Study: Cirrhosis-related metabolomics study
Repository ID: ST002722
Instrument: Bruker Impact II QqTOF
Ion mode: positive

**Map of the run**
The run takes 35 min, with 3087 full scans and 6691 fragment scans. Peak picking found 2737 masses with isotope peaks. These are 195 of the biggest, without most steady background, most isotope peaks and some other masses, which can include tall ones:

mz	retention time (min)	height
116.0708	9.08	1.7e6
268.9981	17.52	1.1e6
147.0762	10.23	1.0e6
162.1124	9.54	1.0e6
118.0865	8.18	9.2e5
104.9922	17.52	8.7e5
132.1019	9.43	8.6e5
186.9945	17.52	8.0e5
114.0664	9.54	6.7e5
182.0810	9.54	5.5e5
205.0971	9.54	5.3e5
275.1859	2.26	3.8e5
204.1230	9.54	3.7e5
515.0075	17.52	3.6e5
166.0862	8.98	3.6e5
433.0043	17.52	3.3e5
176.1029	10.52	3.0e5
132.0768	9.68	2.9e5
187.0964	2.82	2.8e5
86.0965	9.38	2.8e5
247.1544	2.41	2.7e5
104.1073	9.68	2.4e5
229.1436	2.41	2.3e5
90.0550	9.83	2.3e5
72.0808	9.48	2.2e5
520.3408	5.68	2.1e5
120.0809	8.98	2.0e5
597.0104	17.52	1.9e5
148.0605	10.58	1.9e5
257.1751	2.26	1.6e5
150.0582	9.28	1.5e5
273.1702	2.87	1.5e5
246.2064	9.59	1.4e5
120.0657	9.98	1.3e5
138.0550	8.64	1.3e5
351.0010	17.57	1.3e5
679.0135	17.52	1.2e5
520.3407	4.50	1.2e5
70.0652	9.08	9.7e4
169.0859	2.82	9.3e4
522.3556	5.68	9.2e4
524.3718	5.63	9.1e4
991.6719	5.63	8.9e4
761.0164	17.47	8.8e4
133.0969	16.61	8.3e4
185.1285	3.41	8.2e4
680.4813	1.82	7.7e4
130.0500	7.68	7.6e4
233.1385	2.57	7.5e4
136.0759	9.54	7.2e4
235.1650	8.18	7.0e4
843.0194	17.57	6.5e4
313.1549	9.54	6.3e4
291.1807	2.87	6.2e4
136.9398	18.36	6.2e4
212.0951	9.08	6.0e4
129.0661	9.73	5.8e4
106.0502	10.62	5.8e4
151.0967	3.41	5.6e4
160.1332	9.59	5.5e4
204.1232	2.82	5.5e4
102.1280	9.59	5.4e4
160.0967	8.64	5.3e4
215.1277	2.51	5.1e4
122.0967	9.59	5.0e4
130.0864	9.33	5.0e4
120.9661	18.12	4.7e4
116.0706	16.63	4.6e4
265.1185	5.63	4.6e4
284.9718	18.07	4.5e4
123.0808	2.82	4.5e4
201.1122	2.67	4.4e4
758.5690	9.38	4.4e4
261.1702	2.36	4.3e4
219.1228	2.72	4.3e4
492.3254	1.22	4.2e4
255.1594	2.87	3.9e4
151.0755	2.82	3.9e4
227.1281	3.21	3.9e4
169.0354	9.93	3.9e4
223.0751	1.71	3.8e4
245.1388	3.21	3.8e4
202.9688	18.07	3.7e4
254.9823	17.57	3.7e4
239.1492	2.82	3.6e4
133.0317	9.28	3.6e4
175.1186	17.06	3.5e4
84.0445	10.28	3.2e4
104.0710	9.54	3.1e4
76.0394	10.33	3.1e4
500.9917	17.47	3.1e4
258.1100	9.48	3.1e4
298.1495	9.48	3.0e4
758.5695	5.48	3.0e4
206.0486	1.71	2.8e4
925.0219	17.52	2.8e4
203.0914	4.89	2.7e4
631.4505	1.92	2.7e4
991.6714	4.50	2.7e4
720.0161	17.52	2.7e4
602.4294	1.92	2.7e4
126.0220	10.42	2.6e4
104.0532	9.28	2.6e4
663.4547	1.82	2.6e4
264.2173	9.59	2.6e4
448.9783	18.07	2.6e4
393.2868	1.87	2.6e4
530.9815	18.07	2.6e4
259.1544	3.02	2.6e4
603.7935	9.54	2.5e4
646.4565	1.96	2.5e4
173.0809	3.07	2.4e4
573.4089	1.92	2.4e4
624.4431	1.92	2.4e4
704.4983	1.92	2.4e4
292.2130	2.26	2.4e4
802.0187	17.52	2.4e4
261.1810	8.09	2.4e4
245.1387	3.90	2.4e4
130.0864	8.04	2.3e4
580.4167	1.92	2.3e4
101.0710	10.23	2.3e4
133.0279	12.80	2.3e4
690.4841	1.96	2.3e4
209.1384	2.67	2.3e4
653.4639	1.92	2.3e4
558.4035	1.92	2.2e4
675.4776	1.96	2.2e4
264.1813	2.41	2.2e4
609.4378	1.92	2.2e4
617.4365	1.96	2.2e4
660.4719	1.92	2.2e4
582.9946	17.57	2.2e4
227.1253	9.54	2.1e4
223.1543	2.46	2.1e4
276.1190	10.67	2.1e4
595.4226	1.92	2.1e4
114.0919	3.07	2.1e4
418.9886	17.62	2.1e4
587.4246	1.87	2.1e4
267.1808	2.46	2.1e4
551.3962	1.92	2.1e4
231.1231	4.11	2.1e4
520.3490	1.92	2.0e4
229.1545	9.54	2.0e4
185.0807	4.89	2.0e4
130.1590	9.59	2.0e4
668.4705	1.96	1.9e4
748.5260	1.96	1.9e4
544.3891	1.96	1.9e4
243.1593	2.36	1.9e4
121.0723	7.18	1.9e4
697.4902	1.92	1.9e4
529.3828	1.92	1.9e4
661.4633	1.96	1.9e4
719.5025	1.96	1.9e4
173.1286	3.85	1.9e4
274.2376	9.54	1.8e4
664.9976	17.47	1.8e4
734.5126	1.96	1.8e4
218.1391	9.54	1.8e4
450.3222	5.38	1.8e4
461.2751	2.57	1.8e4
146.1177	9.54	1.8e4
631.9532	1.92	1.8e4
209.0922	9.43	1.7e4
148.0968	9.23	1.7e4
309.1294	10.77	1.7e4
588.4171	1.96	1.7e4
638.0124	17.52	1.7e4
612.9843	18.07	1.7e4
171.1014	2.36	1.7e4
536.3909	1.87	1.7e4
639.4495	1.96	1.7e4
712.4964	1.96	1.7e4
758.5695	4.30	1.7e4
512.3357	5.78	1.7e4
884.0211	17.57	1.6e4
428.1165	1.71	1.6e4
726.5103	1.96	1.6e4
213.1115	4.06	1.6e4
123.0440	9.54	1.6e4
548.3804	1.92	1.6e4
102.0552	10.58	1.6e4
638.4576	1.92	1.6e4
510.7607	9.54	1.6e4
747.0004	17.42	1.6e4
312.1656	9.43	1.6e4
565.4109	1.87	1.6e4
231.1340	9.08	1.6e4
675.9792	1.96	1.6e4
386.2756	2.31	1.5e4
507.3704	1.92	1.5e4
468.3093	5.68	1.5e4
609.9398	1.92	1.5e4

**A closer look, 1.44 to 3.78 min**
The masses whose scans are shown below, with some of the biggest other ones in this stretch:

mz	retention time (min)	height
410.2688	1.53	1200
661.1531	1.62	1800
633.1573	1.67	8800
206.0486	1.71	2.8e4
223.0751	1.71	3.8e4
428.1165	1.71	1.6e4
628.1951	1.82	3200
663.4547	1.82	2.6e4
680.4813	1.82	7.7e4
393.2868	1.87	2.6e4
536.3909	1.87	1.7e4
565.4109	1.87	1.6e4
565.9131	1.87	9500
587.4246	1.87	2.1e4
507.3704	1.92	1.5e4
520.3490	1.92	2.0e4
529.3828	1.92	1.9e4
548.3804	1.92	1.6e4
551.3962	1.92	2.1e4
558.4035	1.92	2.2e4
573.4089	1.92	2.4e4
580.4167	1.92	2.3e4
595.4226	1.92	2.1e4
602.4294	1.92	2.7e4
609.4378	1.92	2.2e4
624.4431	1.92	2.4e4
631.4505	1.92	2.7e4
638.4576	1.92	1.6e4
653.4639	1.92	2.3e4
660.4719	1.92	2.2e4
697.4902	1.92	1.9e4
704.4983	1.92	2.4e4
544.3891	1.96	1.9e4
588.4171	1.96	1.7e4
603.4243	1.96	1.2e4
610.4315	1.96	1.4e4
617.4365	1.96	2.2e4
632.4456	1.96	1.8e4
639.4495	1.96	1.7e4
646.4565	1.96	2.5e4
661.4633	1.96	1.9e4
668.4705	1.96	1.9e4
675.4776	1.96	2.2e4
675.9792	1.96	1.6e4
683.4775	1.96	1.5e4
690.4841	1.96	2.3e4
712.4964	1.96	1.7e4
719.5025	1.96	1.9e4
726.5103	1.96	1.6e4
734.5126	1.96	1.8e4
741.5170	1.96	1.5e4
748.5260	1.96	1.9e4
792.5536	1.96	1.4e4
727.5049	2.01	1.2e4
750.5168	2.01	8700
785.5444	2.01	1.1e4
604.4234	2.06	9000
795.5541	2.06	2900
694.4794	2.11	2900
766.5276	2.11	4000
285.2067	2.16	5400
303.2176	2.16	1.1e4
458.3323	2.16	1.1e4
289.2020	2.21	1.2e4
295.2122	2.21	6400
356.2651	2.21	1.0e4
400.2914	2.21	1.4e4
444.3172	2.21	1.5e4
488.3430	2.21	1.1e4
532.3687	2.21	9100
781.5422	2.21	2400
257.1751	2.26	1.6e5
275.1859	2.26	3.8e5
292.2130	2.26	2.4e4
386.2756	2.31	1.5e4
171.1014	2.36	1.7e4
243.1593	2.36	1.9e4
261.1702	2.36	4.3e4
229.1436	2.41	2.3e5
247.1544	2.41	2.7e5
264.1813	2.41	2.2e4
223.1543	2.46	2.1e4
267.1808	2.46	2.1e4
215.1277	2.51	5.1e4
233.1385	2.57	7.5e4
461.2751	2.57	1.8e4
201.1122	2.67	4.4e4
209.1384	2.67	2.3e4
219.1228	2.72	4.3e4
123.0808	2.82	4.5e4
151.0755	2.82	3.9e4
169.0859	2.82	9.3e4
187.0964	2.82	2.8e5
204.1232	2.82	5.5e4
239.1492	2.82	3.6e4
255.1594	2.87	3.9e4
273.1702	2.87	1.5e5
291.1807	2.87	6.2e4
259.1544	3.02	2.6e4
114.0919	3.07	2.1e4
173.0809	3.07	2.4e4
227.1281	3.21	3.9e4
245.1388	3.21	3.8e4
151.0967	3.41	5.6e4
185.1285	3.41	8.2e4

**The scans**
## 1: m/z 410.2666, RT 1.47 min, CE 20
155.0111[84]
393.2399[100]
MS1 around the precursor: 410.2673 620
Best ion formula, uncertain: C19H41NO6P+. Estimated probability 0.62.
Annotated peaks: 393.2399 C19H38O6P+ (NH3 lost); 155.0111 C3H8O5P+
Candidates for C19H37O6P [M+NH4]+, with the chance of each: CPA(16:0/0:0), CCCCCCCCCCCCCCCC(=O)OCC1COP(=O)(O)O1 (0.37); other (0.63)

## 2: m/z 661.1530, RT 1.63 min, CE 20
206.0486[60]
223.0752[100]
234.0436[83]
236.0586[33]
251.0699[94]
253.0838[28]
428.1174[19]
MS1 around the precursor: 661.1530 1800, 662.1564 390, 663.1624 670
Ranked ion formulas (unconfirmed): C27H34O17P+, score 0.33. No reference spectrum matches.

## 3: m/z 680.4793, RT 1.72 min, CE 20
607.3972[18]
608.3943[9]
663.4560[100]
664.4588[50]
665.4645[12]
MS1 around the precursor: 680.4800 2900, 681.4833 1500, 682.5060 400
[M+NH4]+ of C42H63O4P, probably Tris(2,4-di-tert-butylphenyl)phosphate, CC(C)(C)c1ccc(OP(=O)(Oc2ccc(C(C)(C)C)cc2C(C)(C)C)Oc2ccc(C(C)(C)C)cc2C(C)(C)C)c(C(C)(C)C)c1. Another ion of the same compound would help confirm this. Estimated probability 0.71.
Annotated peaks: 663.4560 C42H64O4P+ (NH3 lost); 607.3972 C38H56O4P+ (C4H11N lost)

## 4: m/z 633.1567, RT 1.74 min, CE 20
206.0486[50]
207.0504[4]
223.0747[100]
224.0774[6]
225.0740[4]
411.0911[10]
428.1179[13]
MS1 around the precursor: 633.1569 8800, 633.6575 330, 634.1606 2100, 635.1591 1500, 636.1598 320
Ranked ion formulas (unconfirmed): C28H29N2O15+, score 0.16. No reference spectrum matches.

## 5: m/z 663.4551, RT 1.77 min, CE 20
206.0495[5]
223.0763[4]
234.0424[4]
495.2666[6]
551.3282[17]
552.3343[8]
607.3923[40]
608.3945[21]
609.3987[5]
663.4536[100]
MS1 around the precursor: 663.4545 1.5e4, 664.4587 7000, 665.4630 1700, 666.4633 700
Appears at about the same time as scan 3, and the two masses fit one molecule, C42H63O4P, as [M+NH4]+ there and [M+H]+ here. [M+H]+ of C42H63O4P, probably Tris(2,4-di-tert-butylphenyl)phosphate, CC(C)(C)c1ccc(OP(=O)(Oc2ccc(C(C)(C)C)cc2C(C)(C)C)Oc2ccc(C(C)(C)C)cc2C(C)(C)C)c(C(C)(C)C)c1. Estimated probability 0.87.
Annotated peaks: 663.4536 precursor; 607.3923 C38H56O4P+ (C4H8 lost); 551.3282 C34H48O4P+ (C8H16 lost); 495.2666 C30H40O4P+ (C12H24 lost)
Candidates for C42H63O4P [M+H]+, with the chance of each: Tris(2,4-di-tert-butylphenyl)phosphate, CC(C)(C)c1ccc(OP(=O)(Oc2ccc(C(C)(C)C)cc2C(C)(C)C)Oc2ccc(C(C)(C)C)cc2C(C)(C)C)c(C(C)(C)C)c1 (0.87); other (0.13)

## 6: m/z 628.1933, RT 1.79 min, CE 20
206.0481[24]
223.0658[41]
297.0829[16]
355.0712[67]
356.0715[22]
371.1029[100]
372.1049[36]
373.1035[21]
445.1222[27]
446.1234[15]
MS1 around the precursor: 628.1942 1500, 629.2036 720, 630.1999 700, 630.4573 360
Likely siloxane background ion. This scan alone may not settle the call. Estimated probability 0.93.

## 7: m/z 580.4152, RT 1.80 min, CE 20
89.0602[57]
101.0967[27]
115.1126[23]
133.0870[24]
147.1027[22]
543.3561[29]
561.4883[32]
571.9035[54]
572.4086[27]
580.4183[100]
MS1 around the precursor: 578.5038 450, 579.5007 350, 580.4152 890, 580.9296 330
Likely multiply charged ion. Another ion of the same compound would help confirm this. Estimated probability 0.90.

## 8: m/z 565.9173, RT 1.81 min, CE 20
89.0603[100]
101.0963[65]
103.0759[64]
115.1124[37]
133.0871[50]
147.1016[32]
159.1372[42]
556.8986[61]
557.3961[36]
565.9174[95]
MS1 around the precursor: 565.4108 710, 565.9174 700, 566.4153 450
By mass alone: 89.0603 C4H9O2+. Possible markers: 89.0603 (polyethylene glycol unit). Formula: undetermined. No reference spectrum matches. The spectrum may be mixed.

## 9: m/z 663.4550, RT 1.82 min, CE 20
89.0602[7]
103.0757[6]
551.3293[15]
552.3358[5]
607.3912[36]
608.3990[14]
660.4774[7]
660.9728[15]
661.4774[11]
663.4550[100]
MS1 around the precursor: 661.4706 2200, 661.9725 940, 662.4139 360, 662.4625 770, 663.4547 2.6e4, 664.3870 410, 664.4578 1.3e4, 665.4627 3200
Appears at about the same time as scan 3, and together they fit one molecule, C42H63O4P, as [M+NH4]+ there and [M+H]+ here. The ion is then C42H64O4P+.
Annotated peaks: 663.4550 precursor; 608.3990 C38H57O4P+•; 607.3912 C38H56O4P+ (C4H8 lost); 552.3358 C34H49O4P+•; 551.3293 C34H48O4P+ (C8H16 lost)
Candidates for C42H63O4P [M+H]+, with the chance of each: Tris(2,4-di-tert-butylphenyl)phosphate, CC(C)(C)c1ccc(OP(=O)(Oc2ccc(C(C)(C)C)cc2C(C)(C)C)Oc2ccc(C(C)(C)C)cc2C(C)(C)C)c(C(C)(C)C)c1 (0.26); other (0.74)

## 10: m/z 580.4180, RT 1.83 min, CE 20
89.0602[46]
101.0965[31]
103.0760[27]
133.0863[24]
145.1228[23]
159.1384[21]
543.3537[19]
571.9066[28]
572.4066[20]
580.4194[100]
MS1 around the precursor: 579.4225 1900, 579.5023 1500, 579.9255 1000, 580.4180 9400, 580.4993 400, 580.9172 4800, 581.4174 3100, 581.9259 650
Likely multiply charged ion. Another ion of the same compound would help confirm this. Estimated probability 0.90.

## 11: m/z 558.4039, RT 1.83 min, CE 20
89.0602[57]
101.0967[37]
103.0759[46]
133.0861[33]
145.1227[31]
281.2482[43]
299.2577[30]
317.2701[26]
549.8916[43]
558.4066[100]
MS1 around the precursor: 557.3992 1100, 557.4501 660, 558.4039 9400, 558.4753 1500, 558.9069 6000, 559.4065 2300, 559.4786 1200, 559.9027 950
Likely multiply charged ion. Another ion of the same compound would help confirm this. Estimated probability 0.90.

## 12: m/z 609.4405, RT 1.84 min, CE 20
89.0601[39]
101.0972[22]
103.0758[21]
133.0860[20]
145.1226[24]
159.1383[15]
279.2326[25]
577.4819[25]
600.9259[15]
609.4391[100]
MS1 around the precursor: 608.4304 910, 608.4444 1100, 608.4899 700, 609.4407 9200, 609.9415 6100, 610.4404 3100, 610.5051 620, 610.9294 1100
Likely multiply charged ion. Another ion of the same compound would help confirm this. Estimated probability 0.90.

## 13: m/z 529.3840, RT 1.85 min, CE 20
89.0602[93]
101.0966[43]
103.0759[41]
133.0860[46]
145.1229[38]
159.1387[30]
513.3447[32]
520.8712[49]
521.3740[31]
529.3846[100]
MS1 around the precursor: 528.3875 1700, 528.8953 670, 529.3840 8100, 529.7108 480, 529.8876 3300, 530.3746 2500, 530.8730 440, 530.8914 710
Likely multiply charged ion. Another ion of the same compound would help confirm this. Estimated probability 0.90.

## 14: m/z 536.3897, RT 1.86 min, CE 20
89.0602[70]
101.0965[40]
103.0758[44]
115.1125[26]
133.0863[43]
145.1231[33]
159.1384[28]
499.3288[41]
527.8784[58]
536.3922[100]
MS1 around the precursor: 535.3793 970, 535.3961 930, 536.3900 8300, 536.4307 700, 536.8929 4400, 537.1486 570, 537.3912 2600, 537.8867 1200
Likely multiply charged ion. Another ion of the same compound would help confirm this. Estimated probability 0.90.

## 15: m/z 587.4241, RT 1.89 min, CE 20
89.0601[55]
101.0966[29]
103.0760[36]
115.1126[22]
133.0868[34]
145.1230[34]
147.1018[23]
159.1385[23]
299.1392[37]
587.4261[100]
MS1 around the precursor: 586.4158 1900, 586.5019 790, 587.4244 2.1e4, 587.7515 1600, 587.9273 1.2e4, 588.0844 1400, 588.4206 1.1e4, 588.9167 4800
Likely multiply charged ion. Another ion of the same compound would help confirm this. Estimated probability 0.90.

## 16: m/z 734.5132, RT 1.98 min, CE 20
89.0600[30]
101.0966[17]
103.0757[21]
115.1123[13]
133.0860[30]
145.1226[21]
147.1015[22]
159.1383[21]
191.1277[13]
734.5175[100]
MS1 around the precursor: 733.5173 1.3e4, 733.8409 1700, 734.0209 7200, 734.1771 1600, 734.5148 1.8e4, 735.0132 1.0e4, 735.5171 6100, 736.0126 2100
Likely multiply charged ion. Another ion of the same compound would help confirm this. Estimated probability 0.90. The spectrum may be mixed.

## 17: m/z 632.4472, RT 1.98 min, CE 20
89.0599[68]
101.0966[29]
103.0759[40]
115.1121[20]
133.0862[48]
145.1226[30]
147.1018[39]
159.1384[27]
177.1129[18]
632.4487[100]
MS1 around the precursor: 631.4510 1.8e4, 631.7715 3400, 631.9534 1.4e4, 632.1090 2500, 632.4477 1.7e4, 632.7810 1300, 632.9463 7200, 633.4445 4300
Likely multiply charged ion. Another ion of the same compound would help confirm this. Estimated probability 0.90. The spectrum may be mixed.

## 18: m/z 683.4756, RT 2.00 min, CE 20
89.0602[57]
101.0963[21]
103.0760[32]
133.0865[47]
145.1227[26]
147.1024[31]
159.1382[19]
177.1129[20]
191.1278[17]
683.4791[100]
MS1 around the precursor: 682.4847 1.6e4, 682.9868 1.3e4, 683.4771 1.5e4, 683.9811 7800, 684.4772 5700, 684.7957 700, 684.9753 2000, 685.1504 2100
Likely multiply charged ion. Another ion of the same compound would help confirm this. Estimated probability 0.90. The spectrum may be mixed.

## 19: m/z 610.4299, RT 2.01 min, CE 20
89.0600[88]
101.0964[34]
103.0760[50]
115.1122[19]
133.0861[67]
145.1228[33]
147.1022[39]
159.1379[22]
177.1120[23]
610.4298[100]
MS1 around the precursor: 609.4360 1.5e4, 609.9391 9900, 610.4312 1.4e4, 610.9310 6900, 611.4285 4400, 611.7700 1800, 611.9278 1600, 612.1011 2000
Likely multiply charged ion. Another ion of the same compound would help confirm this. Estimated probability 0.90. The spectrum may be mixed.

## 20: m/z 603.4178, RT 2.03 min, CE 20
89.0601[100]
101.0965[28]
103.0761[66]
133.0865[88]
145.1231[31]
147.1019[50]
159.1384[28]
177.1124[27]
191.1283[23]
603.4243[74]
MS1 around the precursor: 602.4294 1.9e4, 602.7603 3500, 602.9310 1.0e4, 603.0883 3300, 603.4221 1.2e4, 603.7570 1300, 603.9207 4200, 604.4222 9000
Likely multiply charged ion. Another ion of the same compound would help confirm this. Estimated probability 0.90. The spectrum may be mixed.

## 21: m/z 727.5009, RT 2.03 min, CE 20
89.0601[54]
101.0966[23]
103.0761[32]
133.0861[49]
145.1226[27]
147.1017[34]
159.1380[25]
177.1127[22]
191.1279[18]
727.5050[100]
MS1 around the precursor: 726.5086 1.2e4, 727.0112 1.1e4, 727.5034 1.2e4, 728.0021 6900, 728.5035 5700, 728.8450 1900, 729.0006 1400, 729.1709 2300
Likely multiply charged ion. Another ion of the same compound would help confirm this. Estimated probability 0.90. The spectrum may be mixed.

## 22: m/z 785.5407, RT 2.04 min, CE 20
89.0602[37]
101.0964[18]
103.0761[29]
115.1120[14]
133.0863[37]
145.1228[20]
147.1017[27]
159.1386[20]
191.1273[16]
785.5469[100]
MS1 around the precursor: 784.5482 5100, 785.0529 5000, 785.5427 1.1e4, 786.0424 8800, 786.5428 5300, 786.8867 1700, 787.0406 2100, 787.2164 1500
Likely multiply charged ion. Another ion of the same compound would help confirm this. Estimated probability 0.90. The spectrum may be mixed.

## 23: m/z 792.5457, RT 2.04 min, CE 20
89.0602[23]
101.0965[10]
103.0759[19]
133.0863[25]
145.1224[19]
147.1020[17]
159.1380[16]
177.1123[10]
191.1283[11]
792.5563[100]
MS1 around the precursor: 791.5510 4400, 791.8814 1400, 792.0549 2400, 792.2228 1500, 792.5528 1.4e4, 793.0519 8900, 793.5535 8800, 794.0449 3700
Likely multiply charged ion. Another ion of the same compound would help confirm this. Estimated probability 0.90. The spectrum may be mixed.

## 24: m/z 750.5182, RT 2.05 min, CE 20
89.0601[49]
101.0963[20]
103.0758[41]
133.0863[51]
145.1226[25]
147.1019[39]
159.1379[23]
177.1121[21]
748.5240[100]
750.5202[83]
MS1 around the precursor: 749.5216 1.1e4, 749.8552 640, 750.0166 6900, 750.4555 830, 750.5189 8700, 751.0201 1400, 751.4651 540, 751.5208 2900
By mass alone: 89.0601 C4H9O2+. Possible markers: 89.0601 (polyethylene glycol unit). Formula: undetermined. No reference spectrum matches. The spectrum may be mixed.

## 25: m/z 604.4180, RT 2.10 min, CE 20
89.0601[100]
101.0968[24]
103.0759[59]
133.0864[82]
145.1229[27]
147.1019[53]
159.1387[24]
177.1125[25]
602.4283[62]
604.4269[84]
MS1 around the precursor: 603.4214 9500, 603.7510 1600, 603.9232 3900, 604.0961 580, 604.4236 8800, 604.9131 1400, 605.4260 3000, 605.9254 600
By mass alone: 89.0601 C4H9O2+. Possible markers: 89.0601 (polyethylene glycol unit). Formula: undetermined. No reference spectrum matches.

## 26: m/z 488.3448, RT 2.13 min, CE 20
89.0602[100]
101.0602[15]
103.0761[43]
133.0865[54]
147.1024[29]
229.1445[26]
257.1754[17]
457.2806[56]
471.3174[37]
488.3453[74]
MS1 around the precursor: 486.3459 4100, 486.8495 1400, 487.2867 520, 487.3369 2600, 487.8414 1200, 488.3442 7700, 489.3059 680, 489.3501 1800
Best ion formula, uncertain: C22H50NO10+. Estimated probability 0.69.
Annotated peaks: 488.3453 precursor; 471.3174 C22H47O10+ (NH3 lost); 257.1754 C14H25O4+; 229.1445 C12H21O4+; 147.1024 C7H15O3+; 133.0865 C6H13O3+; 103.0761 C5H11O2+; 101.0602 C5H9O2+; 89.0602 C4H9O2+
Candidates for C22H46O10 [M+NH4]+, with the chance of each: CCCOCCOCCOCCOCCOCCOCCOCCOCCOCCOC (0.26); CCCCOCCOCCOCCOCCOCCOCCOCCOCCOCCO (0.10); COCCOCCOCCOCCOCCOCCOCCOCCOCCOC(C)C (0.08); other (0.56)

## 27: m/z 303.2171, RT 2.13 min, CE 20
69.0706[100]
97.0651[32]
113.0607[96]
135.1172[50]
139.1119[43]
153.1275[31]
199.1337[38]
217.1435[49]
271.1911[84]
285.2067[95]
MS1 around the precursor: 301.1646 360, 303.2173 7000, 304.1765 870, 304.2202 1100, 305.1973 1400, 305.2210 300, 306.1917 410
C16H31O5+; most likely C16H30O5 as [M+H]+. No structure assigned. Estimated probability 0.83.
Annotated peaks: 285.2067 C16H29O4+ (H2O lost); 271.1911 C15H27O4+ (CH4O lost); 217.1435 C11H21O4+ (C5H10O lost); 199.1337 C11H19O3+ (C5H12O2 lost); 153.1275 C10H17O+ (C6H14O4 lost); 139.1119 C9H15O+ (C7H16O4 lost); 135.1172 C10H15+; 113.0607 C6H9O2+ (C10H22O3 lost); 97.0651 C6H9O+; 69.0706 C5H9+
Candidates for C16H30O5 [M+H]+, with the chance of each: CC(C)(CO)COC(=O)CCCCCCCCCC(=O)O (in silico) (0.19); other (0.81)

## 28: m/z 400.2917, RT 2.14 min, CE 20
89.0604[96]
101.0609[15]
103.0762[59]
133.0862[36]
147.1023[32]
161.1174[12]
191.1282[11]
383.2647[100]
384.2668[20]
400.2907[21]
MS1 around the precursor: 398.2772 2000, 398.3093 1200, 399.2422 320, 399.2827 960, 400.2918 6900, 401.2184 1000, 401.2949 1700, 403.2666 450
C18H42NO8+; most likely C18H38O8 as [M+NH4]+. No structure assigned. Estimated probability 0.83.
Annotated peaks: 400.2907 precursor; 383.2647 C18H39O8+ (NH3 lost); 191.1282 C9H19O4+; 161.1174 C8H17O3+; 147.1023 C7H15O3+; 133.0862 C6H13O3+; 103.0762 C5H11O2+; 101.0609 C5H9O2+; 89.0604 C4H9O2+

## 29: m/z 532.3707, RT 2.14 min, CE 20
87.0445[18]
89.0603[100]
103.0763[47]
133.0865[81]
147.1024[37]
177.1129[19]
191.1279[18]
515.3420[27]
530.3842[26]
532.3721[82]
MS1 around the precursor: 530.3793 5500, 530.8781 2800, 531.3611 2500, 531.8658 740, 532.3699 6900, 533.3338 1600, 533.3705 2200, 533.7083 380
C24H54NO11+; most likely C24H50O11 as [M+NH4]+. No structure assigned. Estimated probability 0.90. Likely class: Organooxygen compounds. This scan alone may not settle the call.
Annotated peaks: 532.3721 precursor; 515.3420 C24H51O11+ (NH3 lost); 191.1279 C9H19O4+; 177.1129 C8H17O4+; 147.1024 C7H15O3+; 133.0865 C6H13O3+; 103.0763 C5H11O2+; 89.0603 C4H9O2+; 87.0445 C4H7O2+
Candidates for C24H50O11 [M+NH4]+, with the chance of each: COCCOCCOCCOCCOCCOCCOCCOCCOCCOCCOC(C)C (0.10); other (0.90)

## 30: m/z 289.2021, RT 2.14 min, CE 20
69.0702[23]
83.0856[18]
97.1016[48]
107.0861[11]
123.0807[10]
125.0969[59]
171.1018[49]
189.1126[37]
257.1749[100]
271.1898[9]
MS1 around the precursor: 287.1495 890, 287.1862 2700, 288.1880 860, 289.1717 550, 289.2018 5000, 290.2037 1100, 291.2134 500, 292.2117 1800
C15H29O5+; most likely C15H28O5 as [M+H]+. No structure assigned. Estimated probability 0.88.
Annotated peaks: 271.1898 C15H27O4+ (H2O lost); 257.1749 C14H25O4+ (CH4O lost); 189.1126 C9H17O4+ (C6H12O lost); 171.1018 C9H15O3+ (C6H14O2 lost); 125.0969 C8H13O+ (C7H16O4 lost); 123.0807 C8H11O+; 107.0861 C8H11+; 97.1016 C7H13+ (C8H16O5 lost); 83.0856 C6H11+; 69.0702 C5H9+
Candidates for C15H28O5 [M+H]+, with the chance of each: neopentyl glycol sebacate, CC(C)(CO)COC(=O)CCCCCCCCC(=O)O (0.08); 9-(6-hydroxyhexoxy)-9-oxononanoic acid, O=C(O)CCCCCCCC(=O)OCCCCCCO (0.08); other (0.84)

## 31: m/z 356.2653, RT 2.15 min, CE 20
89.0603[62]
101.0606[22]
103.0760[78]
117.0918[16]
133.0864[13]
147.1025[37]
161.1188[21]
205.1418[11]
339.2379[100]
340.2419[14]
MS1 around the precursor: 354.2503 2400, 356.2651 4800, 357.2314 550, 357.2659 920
C16H38NO7+; most likely C16H34O7 as [M+NH4]+. No structure assigned. Estimated probability 0.96.
Annotated peaks: 339.2379 C16H35O7+ (NH3 lost); 161.1188 C8H17O3+; 147.1025 C7H15O3+; 133.0864 C6H13O3+; 117.0918 C6H13O2+; 103.0760 C5H11O2+; 101.0606 C5H9O2+; 89.0603 C4H9O2+
Candidates for C16H34O7 [M+NH4]+, with the chance of each: OCCCOCCCOCCCOCCCOCCOCCO (in silico) (0.07); CC(O)COC(C)COC(C)COC(C)COCCOCCO (0.04); other (0.89)

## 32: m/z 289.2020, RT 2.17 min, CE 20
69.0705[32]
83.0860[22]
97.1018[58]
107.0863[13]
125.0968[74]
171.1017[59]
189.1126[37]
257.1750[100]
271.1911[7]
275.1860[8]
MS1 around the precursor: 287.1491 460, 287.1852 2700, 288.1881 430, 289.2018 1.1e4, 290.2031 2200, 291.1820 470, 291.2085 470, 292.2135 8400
C15H29O5+; most likely C15H28O5 as [M+H]+. No structure assigned. Estimated probability 0.88.
Annotated peaks: 275.1860 C14H27O5+ (CH2 lost); 271.1911 C15H27O4+ (H2O lost); 257.1750 C14H25O4+ (CH4O lost); 189.1126 C9H17O4+ (C6H12O lost); 171.1017 C9H15O3+ (C6H14O2 lost); 125.0968 C8H13O+ (C7H16O4 lost); 107.0863 C8H11+; 97.1018 C7H13+ (C8H16O5 lost); 83.0860 C6H11+; 69.0705 C5H9+
Candidates for C15H28O5 [M+H]+, with the chance of each: neopentyl glycol sebacate, CC(C)(CO)COC(=O)CCCCCCCCC(=O)O (0.08); 9-(6-hydroxyhexoxy)-9-oxononanoic acid, O=C(O)CCCCCCCC(=O)OCCCCCCO (0.08); other (0.84)

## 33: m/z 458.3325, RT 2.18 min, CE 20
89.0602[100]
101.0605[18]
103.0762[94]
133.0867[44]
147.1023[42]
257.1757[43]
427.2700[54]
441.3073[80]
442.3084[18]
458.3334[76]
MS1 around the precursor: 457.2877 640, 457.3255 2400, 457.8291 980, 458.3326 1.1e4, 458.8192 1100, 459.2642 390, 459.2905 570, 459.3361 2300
Best ion formula, uncertain: C21H48NO9+. Estimated probability 0.69.
Annotated peaks: 458.3334 precursor; 441.3073 C21H45O9+ (NH3 lost); 147.1023 C7H15O3+; 133.0867 C6H13O3+; 103.0762 C5H11O2+; 101.0605 C5H9O2+; 89.0602 C4H9O2+
Candidates for C21H44O9 [M+NH4]+, with the chance of each: CCCCOCCOCCOCCOCCOCCOCCOCCOCCOC (0.18); other (0.82)

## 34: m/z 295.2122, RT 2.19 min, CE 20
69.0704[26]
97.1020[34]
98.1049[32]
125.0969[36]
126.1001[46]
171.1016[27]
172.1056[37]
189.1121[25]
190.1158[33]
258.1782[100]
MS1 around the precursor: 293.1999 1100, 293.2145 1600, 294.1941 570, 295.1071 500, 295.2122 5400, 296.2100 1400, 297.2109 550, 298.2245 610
By mass alone: 69.0704 C5H9+. Formula: undetermined. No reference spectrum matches.

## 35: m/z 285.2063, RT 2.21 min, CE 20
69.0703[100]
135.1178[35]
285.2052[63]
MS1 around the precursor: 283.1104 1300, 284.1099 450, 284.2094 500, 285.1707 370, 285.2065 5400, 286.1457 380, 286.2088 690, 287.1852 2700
Comes out with scan 27, and the two masses fit one molecule, C16H30O5, as [M+H]+ there and [M+H-H2O]+ here. The ion is then C16H29O4+.
Annotated peaks: 285.2052 precursor; 135.1178 C10H15+ (C6H14O4 lost); 69.0703 C5H9+

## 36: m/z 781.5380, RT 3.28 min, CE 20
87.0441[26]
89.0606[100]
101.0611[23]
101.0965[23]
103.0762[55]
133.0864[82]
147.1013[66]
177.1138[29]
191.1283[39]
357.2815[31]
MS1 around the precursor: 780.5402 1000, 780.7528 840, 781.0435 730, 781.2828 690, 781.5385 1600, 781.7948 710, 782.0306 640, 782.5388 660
By mass alone: 101.0611 C5H9O2+, 89.0606 C4H9O2+, 87.0441 C4H7O2+. Possible markers: 89.0606 (polyethylene glycol unit). Formula: undetermined. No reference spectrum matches. The spectrum may be mixed.

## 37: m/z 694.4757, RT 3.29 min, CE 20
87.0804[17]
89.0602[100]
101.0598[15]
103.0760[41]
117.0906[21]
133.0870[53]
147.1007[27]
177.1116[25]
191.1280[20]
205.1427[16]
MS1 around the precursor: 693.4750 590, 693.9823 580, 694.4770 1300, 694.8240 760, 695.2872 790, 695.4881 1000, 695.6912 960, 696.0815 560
By mass alone: 133.0870 C6H13O3+, 89.0602 C4H9O2+. Possible markers: 133.0870 (polyethylene glycol unit), 89.0602 (polyethylene glycol unit). Formula: undetermined. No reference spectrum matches. The spectrum may be mixed.

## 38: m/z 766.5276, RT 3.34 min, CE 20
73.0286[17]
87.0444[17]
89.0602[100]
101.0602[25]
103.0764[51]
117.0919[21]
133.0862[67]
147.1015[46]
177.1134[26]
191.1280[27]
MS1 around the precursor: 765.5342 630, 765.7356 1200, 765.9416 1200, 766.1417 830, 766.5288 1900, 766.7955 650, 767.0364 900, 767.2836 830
By mass alone: 117.0919 C6H13O2+, 103.0764 C5H11O2+, 89.0602 C4H9O2+, 87.0444 C4H7O2+, 73.0286 C3H5O2+. Possible markers: 89.0602 (polyethylene glycol unit). Formula: undetermined. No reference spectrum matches. The spectrum may be mixed.

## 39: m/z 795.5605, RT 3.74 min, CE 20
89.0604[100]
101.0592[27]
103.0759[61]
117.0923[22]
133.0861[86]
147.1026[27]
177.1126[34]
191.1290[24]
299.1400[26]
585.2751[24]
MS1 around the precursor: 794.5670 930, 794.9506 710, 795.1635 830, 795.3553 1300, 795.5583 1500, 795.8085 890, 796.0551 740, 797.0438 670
By mass alone: 147.1026 C7H15O3+, 117.0923 C6H13O2+, 89.0604 C4H9O2+. Possible markers: 89.0604 (polyethylene glycol unit). Formula: undetermined. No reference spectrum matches. The spectrum may be mixed.

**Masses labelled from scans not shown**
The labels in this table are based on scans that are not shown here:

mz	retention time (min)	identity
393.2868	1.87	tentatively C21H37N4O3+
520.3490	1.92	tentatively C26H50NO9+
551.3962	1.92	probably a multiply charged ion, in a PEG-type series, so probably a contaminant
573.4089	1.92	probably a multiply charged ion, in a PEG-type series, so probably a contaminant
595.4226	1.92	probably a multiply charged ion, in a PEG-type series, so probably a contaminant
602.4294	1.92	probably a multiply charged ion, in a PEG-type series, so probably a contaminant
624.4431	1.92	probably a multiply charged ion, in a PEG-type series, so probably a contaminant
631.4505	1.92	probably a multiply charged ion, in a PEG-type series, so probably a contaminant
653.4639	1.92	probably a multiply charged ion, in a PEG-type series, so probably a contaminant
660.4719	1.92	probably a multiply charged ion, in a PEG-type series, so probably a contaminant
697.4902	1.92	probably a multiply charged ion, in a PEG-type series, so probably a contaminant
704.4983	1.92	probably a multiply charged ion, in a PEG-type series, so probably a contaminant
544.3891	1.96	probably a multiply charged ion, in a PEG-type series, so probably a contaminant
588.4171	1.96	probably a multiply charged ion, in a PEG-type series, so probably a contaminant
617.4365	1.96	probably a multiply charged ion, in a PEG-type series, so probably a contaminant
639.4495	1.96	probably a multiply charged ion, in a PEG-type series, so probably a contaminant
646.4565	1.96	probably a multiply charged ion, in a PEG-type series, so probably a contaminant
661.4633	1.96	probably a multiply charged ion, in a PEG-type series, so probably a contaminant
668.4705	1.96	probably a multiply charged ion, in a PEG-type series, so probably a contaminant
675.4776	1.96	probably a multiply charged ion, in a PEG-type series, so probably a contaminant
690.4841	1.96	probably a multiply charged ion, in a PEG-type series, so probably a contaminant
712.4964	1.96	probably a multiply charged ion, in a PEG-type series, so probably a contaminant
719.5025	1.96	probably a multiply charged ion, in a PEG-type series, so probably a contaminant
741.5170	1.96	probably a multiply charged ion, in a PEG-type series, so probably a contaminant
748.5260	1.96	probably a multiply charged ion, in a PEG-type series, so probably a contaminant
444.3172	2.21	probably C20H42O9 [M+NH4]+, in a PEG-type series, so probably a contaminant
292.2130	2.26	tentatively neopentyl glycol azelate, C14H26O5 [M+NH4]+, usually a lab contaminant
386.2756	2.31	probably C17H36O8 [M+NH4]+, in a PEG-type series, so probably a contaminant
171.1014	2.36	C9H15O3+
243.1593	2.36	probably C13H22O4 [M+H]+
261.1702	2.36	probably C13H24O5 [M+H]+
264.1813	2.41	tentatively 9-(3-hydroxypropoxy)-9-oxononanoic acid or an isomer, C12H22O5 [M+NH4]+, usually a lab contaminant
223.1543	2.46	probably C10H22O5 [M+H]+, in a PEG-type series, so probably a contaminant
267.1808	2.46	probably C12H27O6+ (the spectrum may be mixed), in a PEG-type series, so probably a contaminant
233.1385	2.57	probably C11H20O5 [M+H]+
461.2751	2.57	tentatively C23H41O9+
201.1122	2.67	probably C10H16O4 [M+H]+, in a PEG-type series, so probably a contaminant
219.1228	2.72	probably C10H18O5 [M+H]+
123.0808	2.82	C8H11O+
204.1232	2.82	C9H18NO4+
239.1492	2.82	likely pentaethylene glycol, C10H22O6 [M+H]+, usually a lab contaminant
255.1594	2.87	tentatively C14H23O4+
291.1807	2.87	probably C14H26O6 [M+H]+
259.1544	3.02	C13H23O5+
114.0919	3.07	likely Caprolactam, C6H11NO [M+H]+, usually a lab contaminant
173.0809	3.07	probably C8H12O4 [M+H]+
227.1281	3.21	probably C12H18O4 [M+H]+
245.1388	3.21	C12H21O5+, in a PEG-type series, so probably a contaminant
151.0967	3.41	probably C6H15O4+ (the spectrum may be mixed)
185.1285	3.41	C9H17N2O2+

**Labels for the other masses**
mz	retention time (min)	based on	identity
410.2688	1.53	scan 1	tentatively C19H41NO6P+
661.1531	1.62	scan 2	unknown
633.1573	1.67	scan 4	unknown
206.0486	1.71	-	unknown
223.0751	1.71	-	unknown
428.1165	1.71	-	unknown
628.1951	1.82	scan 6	probably a siloxane background ion
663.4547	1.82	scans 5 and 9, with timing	probably [M+H]+ of the molecule that gives 680.4813 (likely Tris(2,4-di-tert-butylphenyl)phosphate), usually a lab contaminant
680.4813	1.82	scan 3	likely Tris(2,4-di-tert-butylphenyl)phosphate, C42H63O4P [M+NH4]+, usually a lab contaminant
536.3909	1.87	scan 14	probably a multiply charged ion, in a PEG-type series, so probably a contaminant
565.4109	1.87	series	likely a PEG-type polymer or detergent, in a series 44.026 Da apart in neutral mass
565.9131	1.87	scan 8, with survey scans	probably an isotope peak of 565.4109
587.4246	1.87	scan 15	probably a multiply charged ion, in a PEG-type series, so probably a contaminant
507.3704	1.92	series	likely a PEG-type polymer or detergent, in a series 44.026 Da apart in neutral mass
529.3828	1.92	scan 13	probably a multiply charged ion, in a PEG-type series, so probably a contaminant
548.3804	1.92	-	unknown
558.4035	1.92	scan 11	probably a multiply charged ion, in a PEG-type series, so probably a contaminant
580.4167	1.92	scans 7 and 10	probably a multiply charged ion, in a PEG-type series, so probably a contaminant
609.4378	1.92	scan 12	probably a multiply charged ion, in a PEG-type series, so probably a contaminant
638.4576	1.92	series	likely a PEG-type polymer or detergent, in a series 44.026 Da apart in neutral mass
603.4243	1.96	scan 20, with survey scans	probably an isotope peak of 602.4294
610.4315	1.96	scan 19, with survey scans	probably an isotope peak of 609.4378
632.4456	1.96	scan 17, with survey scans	probably an isotope peak of 631.4505
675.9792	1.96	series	likely a PEG-type polymer or detergent, in a series 44.026 Da apart in neutral mass
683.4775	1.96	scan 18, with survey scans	probably an isotope peak of 682.9866
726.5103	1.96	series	likely a PEG-type polymer or detergent, in a series 44.026 Da apart in neutral mass
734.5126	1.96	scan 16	probably a multiply charged ion, in a PEG-type series, so probably a contaminant
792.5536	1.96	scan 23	probably a multiply charged ion, in a PEG-type series, so probably a contaminant
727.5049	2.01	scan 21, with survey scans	probably an isotope peak of 726.5103
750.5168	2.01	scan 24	unknown
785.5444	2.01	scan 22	probably a multiply charged ion, in a PEG-type series, so probably a contaminant
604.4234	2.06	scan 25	unknown
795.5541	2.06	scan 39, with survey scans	probably an isotope peak of 793.5421
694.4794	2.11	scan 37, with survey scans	probably an isotope peak of 692.4790
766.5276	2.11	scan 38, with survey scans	probably an isotope peak of 763.5307
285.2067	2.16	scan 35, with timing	probably [M+H-H2O]+ of the molecule that gives 303.2176 (C16H30O5)
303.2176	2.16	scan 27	probably C16H30O5 [M+H]+
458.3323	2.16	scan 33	tentatively C21H48NO9+, in a PEG-type series, so probably a contaminant
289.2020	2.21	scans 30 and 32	probably C15H28O5 [M+H]+
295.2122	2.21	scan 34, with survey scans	probably an isotope peak of 292.2130
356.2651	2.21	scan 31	probably C16H34O7 [M+NH4]+, in a PEG-type series, so probably a contaminant
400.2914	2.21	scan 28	probably C18H38O8 [M+NH4]+, in a PEG-type series, so probably a contaminant
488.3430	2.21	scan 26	tentatively C22H50NO10+, in a PEG-type series, so probably a contaminant
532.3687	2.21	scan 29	probably C24H50O11 [M+NH4]+, in a PEG-type series, so probably a contaminant
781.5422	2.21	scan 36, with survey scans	probably an isotope peak of 780.5333
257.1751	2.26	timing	probably [M+H-H2O]+ of the molecule that gives 292.2130 (tentatively neopentyl glycol azelate), usually a lab contaminant
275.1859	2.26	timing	probably [M+H]+ of the molecule that gives 292.2130 (tentatively neopentyl glycol azelate), usually a lab contaminant
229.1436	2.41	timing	probably [M+H-H2O]+ of the molecule that gives 264.1813 (tentatively 9-(3-hydroxypropoxy)-9-oxononanoic acid or an isomer), usually a lab contaminant
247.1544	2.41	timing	probably [M+H]+ of the molecule that gives 264.1813 (tentatively 9-(3-hydroxypropoxy)-9-oxononanoic acid or an isomer), usually a lab contaminant
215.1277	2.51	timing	probably [M+H-H2O]+ of the molecule that gives 233.1385 (C11H20O5)
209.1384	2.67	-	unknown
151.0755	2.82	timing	probably [M+H-2H2O]+ of the molecule that gives 204.1232 (C9H14O4)
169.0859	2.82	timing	probably [M+H-H2O]+ of the molecule that gives 204.1232 (C9H14O4)
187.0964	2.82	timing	probably [M+H]+ of the molecule that gives 204.1232 (C9H14O4)
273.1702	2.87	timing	probably [M+H-H2O]+ of the molecule that gives 291.1807 (C14H26O6)

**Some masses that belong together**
- At 1.82 min, 2 masses probably come from one molecule, likely Tris(2,4-di-tert-butylphenyl)phosphate (C42H63O4P), usually a lab contaminant: 680.4813 [M+NH4]+ and 663.4547 [M+H]+.
- At 2.16 min, 2 masses probably come from one molecule, C16H30O5: 303.2176 [M+H]+ and 285.2067 [M+H-H2O]+.
- At 2.26 min, 3 masses probably come from one molecule, tentatively neopentyl glycol azelate (C14H26O5), usually a lab contaminant: 292.2130 [M+NH4]+, 275.1859 [M+H]+ and 257.1751 [M+H-H2O]+.
- At 2.41 min, 3 masses probably come from one molecule, tentatively 9-(3-hydroxypropoxy)-9-oxononanoic acid or an isomer (C12H22O5), usually a lab contaminant: 264.1813 [M+NH4]+, 247.1544 [M+H]+ and 229.1436 [M+H-H2O]+.
- At 2.57 min, 2 masses probably come from one molecule, C11H20O5: 233.1385 [M+H]+ and 215.1277 [M+H-H2O]+.
- At 2.82 min, 4 masses probably come from one molecule, C9H14O4: 204.1232 [M+NH4]+, 187.0964 [M+H]+, 169.0859 [M+H-H2O]+ and 151.0755 [M+H-2H2O]+.
- At 2.87 min, 2 masses probably come from one molecule, C14H26O6: 291.1807 [M+H]+ and 273.1702 [M+H-H2O]+.